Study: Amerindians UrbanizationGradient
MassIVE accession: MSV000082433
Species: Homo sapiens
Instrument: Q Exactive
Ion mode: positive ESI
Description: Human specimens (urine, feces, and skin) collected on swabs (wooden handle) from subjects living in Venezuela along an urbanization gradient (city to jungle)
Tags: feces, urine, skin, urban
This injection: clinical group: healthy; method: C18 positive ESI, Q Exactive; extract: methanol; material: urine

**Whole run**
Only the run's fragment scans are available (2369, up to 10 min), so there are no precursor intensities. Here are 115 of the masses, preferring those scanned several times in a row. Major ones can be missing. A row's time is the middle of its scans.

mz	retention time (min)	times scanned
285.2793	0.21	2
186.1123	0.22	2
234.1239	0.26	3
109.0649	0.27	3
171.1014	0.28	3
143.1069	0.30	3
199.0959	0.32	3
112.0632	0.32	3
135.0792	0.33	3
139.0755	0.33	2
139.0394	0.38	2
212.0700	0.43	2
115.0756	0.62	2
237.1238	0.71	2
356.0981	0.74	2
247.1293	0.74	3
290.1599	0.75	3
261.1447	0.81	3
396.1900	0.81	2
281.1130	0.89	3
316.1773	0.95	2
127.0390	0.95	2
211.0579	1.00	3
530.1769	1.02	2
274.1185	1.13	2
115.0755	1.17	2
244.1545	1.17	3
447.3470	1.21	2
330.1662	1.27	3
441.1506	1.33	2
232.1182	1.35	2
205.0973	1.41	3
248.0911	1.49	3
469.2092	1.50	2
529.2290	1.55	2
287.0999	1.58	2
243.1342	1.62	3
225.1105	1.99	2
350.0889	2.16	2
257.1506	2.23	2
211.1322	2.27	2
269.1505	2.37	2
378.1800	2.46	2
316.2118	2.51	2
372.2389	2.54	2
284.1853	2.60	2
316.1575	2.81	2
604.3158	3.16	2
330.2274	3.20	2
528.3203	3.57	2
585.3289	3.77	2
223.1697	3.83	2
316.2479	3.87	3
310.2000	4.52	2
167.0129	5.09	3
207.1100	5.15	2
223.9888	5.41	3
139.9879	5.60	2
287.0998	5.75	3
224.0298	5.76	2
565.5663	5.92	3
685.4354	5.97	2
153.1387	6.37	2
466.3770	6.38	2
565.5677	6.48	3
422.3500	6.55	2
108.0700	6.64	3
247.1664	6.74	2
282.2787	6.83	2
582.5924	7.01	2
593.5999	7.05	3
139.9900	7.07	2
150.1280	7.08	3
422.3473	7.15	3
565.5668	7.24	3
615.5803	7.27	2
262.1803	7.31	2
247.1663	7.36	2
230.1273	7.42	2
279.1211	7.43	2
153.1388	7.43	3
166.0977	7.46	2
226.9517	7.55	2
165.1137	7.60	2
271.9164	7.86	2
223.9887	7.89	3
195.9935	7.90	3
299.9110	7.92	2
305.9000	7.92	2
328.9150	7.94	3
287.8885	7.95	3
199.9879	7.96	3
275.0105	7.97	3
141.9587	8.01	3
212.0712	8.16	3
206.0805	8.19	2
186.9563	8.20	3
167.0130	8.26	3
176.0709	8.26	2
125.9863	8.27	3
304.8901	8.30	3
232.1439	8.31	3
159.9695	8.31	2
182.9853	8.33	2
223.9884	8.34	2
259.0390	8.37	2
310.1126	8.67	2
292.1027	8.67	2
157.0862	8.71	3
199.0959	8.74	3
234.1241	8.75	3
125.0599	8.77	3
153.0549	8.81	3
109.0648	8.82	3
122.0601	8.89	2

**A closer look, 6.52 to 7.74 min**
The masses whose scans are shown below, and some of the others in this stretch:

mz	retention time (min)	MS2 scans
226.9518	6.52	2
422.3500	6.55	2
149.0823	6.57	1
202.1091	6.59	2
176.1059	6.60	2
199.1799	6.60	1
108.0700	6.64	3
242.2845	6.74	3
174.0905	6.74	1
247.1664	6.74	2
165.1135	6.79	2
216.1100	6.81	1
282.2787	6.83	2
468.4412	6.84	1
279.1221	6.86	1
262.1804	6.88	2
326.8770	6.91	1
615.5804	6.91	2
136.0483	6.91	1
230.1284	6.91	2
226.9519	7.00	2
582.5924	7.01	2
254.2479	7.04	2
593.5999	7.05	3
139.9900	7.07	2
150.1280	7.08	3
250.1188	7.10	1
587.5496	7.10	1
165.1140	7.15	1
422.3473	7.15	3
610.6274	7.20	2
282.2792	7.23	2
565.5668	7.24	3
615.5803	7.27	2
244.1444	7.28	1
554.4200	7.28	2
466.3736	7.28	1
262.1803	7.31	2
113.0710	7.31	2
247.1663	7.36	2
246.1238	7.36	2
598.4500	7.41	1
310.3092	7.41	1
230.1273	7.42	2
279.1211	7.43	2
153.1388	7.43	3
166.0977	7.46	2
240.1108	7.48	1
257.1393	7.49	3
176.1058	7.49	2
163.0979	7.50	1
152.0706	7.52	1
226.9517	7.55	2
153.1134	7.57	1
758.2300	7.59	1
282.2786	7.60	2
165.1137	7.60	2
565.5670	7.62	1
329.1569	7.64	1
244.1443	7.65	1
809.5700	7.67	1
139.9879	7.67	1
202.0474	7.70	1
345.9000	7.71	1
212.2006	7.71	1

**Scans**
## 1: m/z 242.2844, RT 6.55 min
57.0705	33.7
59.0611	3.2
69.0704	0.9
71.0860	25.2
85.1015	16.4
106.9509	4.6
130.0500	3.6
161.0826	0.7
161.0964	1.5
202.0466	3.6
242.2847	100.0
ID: Ion formula C16H36N+; adduct and structure open. Likely class: Organonitrogen compounds.
Peaks: 57.0705 C4H9+ (C12H27N lost) | 71.0860 C5H11+ (C11H25N lost) | 85.1015 C6H13+ (C10H23N lost) | 242.2847 precursor

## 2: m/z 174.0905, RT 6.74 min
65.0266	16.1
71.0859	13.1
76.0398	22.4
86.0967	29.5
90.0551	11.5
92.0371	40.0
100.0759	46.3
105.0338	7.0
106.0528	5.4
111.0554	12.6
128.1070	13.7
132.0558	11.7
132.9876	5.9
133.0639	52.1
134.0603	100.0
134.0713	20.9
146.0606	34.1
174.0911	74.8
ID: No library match. No formula scored well. By mass alone: 134.0713 C7H8N3+, 132.0558 C7H6N3+, 100.0759 C5H10NO+, 86.0967 C5H12N+, 71.0859 C5H11+. Commonly read as 86.0967 (leucine or isoleucine immonium), though other structures fit.

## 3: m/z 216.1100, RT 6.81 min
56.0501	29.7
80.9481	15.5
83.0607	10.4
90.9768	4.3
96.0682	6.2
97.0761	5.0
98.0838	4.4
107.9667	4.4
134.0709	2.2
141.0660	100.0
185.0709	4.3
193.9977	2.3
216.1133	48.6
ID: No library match. Tentative formulas, best first: C7H14N5O3+ 0.08. By mass alone: 141.0660 C6H9N2O2+, 97.0761 C5H9N2+, 83.0607 C4H7N2+, 56.0501 C3H6N+.

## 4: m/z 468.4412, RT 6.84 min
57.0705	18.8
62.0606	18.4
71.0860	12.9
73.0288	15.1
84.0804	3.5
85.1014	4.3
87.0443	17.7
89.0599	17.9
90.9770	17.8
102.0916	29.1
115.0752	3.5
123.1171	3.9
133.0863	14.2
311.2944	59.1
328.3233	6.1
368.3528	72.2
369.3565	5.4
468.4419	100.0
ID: Tentative composition C29H58NO3+.
Peaks: 57.0705 C4H9+ | 62.0606 C2H8NO+ | 71.0860 C5H11+ | 73.0288 C3H5O2+ | 84.0804 C5H10N+ | 85.1014 C6H13+ | 87.0443 C4H7O2+ | 102.0916 C5H12NO+ | 115.0752 C6H11O2+ | 123.1171 C9H15+ | 311.2944 C20H39O2+ (C9H19NO lost) | 368.3528 C23H46NO2+ (C6H12O lost) | 468.4419 precursor
Ranked candidates for C29H57NO3 [M+H]+: CCCCCCCCCCCCCCCCCC(=O)OCCN1C(C)(C)CC(O)CC1(C)C, p=26% | not listed, p=74%

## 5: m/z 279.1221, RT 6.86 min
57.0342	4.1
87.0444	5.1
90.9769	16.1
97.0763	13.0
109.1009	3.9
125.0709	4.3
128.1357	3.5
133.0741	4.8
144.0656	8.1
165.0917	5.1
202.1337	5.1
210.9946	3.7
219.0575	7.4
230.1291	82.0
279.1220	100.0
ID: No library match. No formula scored well. By mass alone: 144.0656 C6H10NO3+, 97.0763 C5H9N2+, 87.0444 C4H7O2+.

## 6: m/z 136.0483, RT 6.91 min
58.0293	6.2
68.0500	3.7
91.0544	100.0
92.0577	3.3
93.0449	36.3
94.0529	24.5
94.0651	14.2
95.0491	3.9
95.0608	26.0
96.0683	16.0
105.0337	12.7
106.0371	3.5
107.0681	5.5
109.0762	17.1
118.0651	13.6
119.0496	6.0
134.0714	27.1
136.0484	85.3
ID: Ion formula C4H7N3NaO+; adduct and structure open. Another ion of the same compound would help confirm this.

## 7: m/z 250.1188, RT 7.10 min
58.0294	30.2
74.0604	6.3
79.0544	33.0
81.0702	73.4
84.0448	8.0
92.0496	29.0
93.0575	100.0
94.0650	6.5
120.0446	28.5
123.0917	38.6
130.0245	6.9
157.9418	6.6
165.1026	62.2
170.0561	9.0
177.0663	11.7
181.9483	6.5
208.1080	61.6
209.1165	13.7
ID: Ion C12H16N3O3+, likely [M+H]+ of C12H15N3O3; structure open.
Peaks: 58.0294 C2H4NO+ (C10H12N2O2 lost) | 74.0604 C3H8NO+ (C9H8N2O2 lost) | 79.0544 C6H7+ (C6H9N3O3 lost) | 81.0702 C6H9+ (C6H7N3O3 lost) | 84.0448 C4H6NO+ (C8H10N2O2 lost) | 92.0496 C6H6N+ (C6H10N2O3 lost) | 93.0575 C6H7N+• | 94.0650 C6H8N+ (C6H8N2O3 lost) | 120.0446 C7H6NO+ (C5H10N2O2 lost) | 123.0917 C7H11N2+ (C5H5NO3 lost) | 130.0245 C3H4N3O3+ (C9H12 lost) | 165.1026 C9H13N2O+ (C3H3NO2 lost) | 170.0561 C6H8N3O3+ (C6H8 lost) | 177.0663 C9H9N2O2+ (C3H7NO lost) | 208.1080 C10H14N3O2+ (C2H2O lost) | 209.1165 C10H15N3O2+•

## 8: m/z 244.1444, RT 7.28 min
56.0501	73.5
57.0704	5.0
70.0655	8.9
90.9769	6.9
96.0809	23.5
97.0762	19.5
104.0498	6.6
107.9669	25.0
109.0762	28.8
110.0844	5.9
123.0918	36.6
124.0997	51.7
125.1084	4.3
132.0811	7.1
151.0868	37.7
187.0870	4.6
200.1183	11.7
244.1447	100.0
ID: Ion C14H18N3O+, likely [M+H]+ of C14H17N3O; structure open.
Peaks: 56.0501 C3H6N+ (C11H12N2O lost) | 57.0704 C4H9+ (C10H9N3O lost) | 70.0655 C4H8N+ (C10H10N2O lost) | 96.0809 C6H10N+ (C8H8N2O lost) | 97.0762 C5H9N2+ (C9H9NO lost) | 104.0498 C7H6N+ (C7H12N2O lost) | 109.0762 C6H9N2+ (C8H9NO lost) | 123.0918 C7H11N2+ (C7H7NO lost) | 125.1084 C7H13N2+ (C7H5NO lost) | 132.0811 C9H10N+ (C5H8N2O lost) | 151.0868 C8H11N2O+ (C6H7N lost) | 187.0870 C11H11N2O+ (C3H7N lost) | 200.1183 C12H14N3+ (C2H4O lost) | 244.1447 precursor

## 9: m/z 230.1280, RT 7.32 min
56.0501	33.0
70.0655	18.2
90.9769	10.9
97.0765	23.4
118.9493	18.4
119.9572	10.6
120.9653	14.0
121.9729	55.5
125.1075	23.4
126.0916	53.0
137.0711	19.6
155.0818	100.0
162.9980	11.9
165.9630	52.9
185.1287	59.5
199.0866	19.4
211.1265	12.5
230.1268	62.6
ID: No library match. No formula scored well. Mass differences fit CH5N to 199.0866. By mass alone: 155.0818 C7H11N2O2+, 137.0711 C7H9N2O+, 126.0916 C7H12NO+, 125.1075 C7H13N2+, 97.0765 C5H9N2+, 70.0655 C4H8N+, 56.0501 C3H6N+. Commonly read as 70.0655 (proline immonium), though other structures fit.

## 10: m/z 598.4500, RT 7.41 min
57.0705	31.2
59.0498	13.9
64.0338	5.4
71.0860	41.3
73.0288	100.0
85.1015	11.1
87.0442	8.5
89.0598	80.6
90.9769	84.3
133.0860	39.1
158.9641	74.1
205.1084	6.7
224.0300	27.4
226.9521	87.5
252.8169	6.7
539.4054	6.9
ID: Tentative composition C30H64NO10+. A better scan would help confirm this.
Peaks: 57.0705 C4H9+ | 59.0498 C3H7O+ | 71.0860 C5H11+ | 73.0288 C3H5O2+ | 85.1015 C6H13+ | 87.0442 C4H7O2+ | 89.0598 C4H9O2+ | 133.0860 C6H13O3+

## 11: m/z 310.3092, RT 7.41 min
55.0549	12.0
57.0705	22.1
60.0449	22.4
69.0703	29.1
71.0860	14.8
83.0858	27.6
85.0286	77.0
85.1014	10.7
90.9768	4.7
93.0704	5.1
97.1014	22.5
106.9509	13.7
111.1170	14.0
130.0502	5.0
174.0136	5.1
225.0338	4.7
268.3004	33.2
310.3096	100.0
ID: Ion formula C20H40NO+; adduct and structure open. Possibly formed in the source.
Peaks: 55.0549 C4H7+ | 57.0705 C4H9+ | 60.0449 C2H6NO+ | 69.0703 C5H9+ | 71.0860 C5H11+ | 83.0858 C6H11+ | 85.1014 C6H13+ | 93.0704 C7H9+ | 97.1014 C7H13+ | 111.1170 C8H15+ (C12H25NO lost) | 268.3004 C18H38N+ (C2H2O lost) | 310.3096 precursor

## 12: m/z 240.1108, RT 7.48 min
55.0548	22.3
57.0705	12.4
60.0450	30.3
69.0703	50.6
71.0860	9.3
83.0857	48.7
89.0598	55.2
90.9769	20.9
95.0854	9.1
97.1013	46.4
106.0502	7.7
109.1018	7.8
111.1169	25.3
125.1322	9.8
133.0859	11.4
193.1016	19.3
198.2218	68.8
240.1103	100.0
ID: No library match. No formula scored well. By mass alone: 109.1018 C8H13+, 106.0502 C3H8NO3+, 97.1013 C7H13+, 95.0854 C7H11+, 89.0598 C4H9O2+, 83.0857 C6H11+, 71.0860 C5H11+, 69.0703 C5H9+, 60.0450 C2H6NO+, 57.0705 C4H9+, 55.0548 C4H7+. Commonly read as 89.0598 (polyethylene glycol unit), though other structures fit.

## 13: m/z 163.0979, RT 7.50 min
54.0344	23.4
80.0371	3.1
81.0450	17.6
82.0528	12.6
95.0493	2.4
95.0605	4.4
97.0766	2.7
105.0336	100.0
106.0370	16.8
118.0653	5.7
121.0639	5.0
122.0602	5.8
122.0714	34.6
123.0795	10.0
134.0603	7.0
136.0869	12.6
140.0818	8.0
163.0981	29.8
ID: Ion formula C8H11N4+; adduct and structure open.

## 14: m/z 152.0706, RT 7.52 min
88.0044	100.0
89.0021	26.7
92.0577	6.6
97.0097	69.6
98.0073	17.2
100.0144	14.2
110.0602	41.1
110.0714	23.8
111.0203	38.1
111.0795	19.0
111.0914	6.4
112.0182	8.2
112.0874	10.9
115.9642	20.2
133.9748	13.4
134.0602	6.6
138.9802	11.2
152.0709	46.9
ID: Ion C8H10NO2+, likely [M+H]+ of C8H9NO2; structure open. Much of the strong signal is not assigned to this ion.

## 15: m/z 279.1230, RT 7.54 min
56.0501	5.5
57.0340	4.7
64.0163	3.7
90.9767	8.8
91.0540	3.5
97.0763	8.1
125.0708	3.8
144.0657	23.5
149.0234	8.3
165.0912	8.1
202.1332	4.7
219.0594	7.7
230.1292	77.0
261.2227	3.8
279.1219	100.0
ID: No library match. No formula scored well. By mass alone: 144.0657 C6H10NO3+, 97.0763 C5H9N2+, 57.0340 C3H5O+, 56.0501 C3H6N+.

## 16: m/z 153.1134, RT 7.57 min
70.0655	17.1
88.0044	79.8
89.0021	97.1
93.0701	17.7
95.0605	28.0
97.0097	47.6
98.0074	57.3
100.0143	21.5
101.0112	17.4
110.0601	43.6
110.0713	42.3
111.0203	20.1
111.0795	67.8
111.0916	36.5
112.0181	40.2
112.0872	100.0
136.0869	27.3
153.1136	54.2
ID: Tentative composition C7H13N4+.

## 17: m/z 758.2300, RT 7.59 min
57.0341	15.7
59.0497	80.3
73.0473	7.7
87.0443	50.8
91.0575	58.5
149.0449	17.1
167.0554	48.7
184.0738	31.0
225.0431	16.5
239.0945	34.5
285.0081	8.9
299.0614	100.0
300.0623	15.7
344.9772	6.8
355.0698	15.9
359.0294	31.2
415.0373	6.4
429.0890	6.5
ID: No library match. No formula scored well. By mass alone: 87.0443 C4H7O2+, 59.0497 C3H7O+, 57.0341 C3H5O+.

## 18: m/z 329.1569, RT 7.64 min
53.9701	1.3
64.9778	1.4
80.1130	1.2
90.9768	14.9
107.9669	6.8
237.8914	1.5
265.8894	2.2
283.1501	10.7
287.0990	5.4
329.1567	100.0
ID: Tentative composition C14H26NaO7+. Another ion of the same compound would help confirm this.

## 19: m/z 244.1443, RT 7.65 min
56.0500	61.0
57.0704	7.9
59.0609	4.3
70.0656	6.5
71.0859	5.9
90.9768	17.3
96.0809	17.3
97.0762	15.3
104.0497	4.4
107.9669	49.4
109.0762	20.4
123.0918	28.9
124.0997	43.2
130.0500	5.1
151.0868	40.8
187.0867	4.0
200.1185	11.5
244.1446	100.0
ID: Ion C14H18N3O+, likely [M+H]+ of C14H17N3O; structure open.
Peaks: 56.0500 C3H6N+ (C11H12N2O lost) | 57.0704 C4H9+ (C10H9N3O lost) | 59.0609 C2H7N2+ (C12H11NO lost) | 70.0656 C4H8N+ (C10H10N2O lost) | 71.0859 C5H11+ (C9H7N3O lost) | 96.0809 C6H10N+ (C8H8N2O lost) | 97.0762 C5H9N2+ (C9H9NO lost) | 104.0497 C7H6N+ (C7H12N2O lost) | 109.0762 C6H9N2+ (C8H9NO lost) | 123.0918 C7H11N2+ (C7H7NO lost) | 151.0868 C8H11N2O+ (C6H7N lost) | 187.0867 C11H11N2O+ (C3H7N lost) | 200.1185 C12H14N3+ (C2H4O lost) | 244.1446 precursor

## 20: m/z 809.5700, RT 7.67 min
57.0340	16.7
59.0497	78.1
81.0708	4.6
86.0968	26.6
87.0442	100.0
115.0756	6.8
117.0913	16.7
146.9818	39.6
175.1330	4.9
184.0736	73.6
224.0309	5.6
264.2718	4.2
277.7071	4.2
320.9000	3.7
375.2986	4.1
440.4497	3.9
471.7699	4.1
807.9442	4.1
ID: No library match. No formula scored well. By mass alone: 117.0913 C6H13O2+, 115.0756 C6H11O2+, 87.0442 C4H7O2+, 86.0968 C5H12N+, 59.0497 C3H7O+, 57.0340 C3H5O+.

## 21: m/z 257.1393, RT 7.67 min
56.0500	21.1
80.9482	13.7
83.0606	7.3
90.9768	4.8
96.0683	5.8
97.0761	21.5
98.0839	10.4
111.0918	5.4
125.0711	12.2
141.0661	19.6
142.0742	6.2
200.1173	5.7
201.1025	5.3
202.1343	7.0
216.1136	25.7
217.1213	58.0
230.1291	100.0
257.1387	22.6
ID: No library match. Tentative formulas, best first: C14H17N4O+ 0.08. Mass differences fit HCN to 230.1291. By mass alone: 125.0711 C6H9N2O+, 111.0918 C6H11N2+, 97.0761 C5H9N2+, 83.0606 C4H7N2+, 56.0500 C3H6N+.

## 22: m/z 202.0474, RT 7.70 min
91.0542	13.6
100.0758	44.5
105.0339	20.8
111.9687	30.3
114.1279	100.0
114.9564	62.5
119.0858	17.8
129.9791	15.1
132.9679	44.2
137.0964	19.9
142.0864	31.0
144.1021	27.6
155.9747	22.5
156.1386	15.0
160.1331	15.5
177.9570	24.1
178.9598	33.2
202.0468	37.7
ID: Ion formula C9H9NNaO3+; adduct and structure open. Another ion of the same compound would help confirm this. Much of the strong signal is not assigned to this ion.

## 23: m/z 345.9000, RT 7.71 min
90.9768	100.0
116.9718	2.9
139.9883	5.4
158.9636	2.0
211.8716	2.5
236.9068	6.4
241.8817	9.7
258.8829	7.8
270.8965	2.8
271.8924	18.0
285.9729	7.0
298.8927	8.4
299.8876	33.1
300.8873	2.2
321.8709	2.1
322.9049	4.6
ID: Likely inorganic or metal-containing ion.

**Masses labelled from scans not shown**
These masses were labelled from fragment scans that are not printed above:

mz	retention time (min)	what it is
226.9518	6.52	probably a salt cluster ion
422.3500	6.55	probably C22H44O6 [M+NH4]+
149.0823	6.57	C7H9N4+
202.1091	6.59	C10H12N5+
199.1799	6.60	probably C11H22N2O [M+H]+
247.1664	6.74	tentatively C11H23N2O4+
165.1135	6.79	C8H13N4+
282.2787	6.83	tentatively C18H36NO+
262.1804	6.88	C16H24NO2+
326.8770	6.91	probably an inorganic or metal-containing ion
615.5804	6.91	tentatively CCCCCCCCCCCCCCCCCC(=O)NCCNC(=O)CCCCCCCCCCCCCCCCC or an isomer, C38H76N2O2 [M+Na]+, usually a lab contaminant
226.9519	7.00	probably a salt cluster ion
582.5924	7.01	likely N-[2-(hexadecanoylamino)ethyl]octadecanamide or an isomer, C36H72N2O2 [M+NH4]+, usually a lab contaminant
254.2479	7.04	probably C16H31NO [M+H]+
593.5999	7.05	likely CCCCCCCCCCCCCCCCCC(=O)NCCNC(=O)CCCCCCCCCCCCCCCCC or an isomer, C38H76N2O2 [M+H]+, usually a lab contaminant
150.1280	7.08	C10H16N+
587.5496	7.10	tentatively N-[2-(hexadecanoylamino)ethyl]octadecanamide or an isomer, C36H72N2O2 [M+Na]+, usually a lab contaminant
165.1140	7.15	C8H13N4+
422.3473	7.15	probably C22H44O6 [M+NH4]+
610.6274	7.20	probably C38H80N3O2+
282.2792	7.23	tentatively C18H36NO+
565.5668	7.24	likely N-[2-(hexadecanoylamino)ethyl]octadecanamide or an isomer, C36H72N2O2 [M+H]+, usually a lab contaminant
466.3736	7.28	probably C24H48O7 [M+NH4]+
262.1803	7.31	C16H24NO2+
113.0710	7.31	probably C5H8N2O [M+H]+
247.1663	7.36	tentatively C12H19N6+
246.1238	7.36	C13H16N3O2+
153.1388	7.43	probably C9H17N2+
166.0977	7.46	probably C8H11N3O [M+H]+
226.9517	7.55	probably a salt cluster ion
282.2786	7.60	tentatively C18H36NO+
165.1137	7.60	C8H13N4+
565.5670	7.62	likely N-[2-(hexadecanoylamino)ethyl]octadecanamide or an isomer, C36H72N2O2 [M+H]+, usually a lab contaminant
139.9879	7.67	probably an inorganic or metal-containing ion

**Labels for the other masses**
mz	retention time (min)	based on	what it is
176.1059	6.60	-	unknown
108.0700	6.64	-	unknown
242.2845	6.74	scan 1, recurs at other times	C16H36N+ (perhaps background, or a peak's tail)
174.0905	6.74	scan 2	unknown
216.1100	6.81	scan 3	unknown
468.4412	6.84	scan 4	tentatively C29H58NO3+
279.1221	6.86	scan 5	unknown
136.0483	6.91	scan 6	probably C4H7N3NaO+
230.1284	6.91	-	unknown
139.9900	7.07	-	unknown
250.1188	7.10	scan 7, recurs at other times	probably C12H15N3O3 [M+H]+ (perhaps background, or a peak's tail)
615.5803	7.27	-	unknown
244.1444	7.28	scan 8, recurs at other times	probably C14H17N3O [M+H]+ (perhaps background, or a peak's tail)
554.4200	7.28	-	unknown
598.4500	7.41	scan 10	tentatively C30H64NO10+
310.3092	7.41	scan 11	C20H40NO+
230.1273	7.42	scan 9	unknown
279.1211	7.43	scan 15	unknown
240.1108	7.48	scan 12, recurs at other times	unknown (perhaps background, or a peak's tail)
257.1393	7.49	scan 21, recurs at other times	unknown (perhaps background, or a peak's tail)
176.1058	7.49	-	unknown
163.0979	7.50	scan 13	probably C8H11N4+
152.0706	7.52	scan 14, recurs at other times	probably C8H9NO2 [M+H]+ (the spectrum may be mixed) (perhaps background, or a peak's tail)
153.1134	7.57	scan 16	tentatively C7H13N4+
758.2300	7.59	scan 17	unknown
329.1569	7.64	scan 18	tentatively C14H26NaO7+
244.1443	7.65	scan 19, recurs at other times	probably C14H17N3O [M+H]+ (perhaps background, or a peak's tail)
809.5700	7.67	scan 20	unknown
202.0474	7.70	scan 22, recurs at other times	probably C9H9NNaO3+ (the spectrum may be mixed) (perhaps background, or a peak's tail)
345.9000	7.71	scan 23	probably an inorganic or metal-containing ion
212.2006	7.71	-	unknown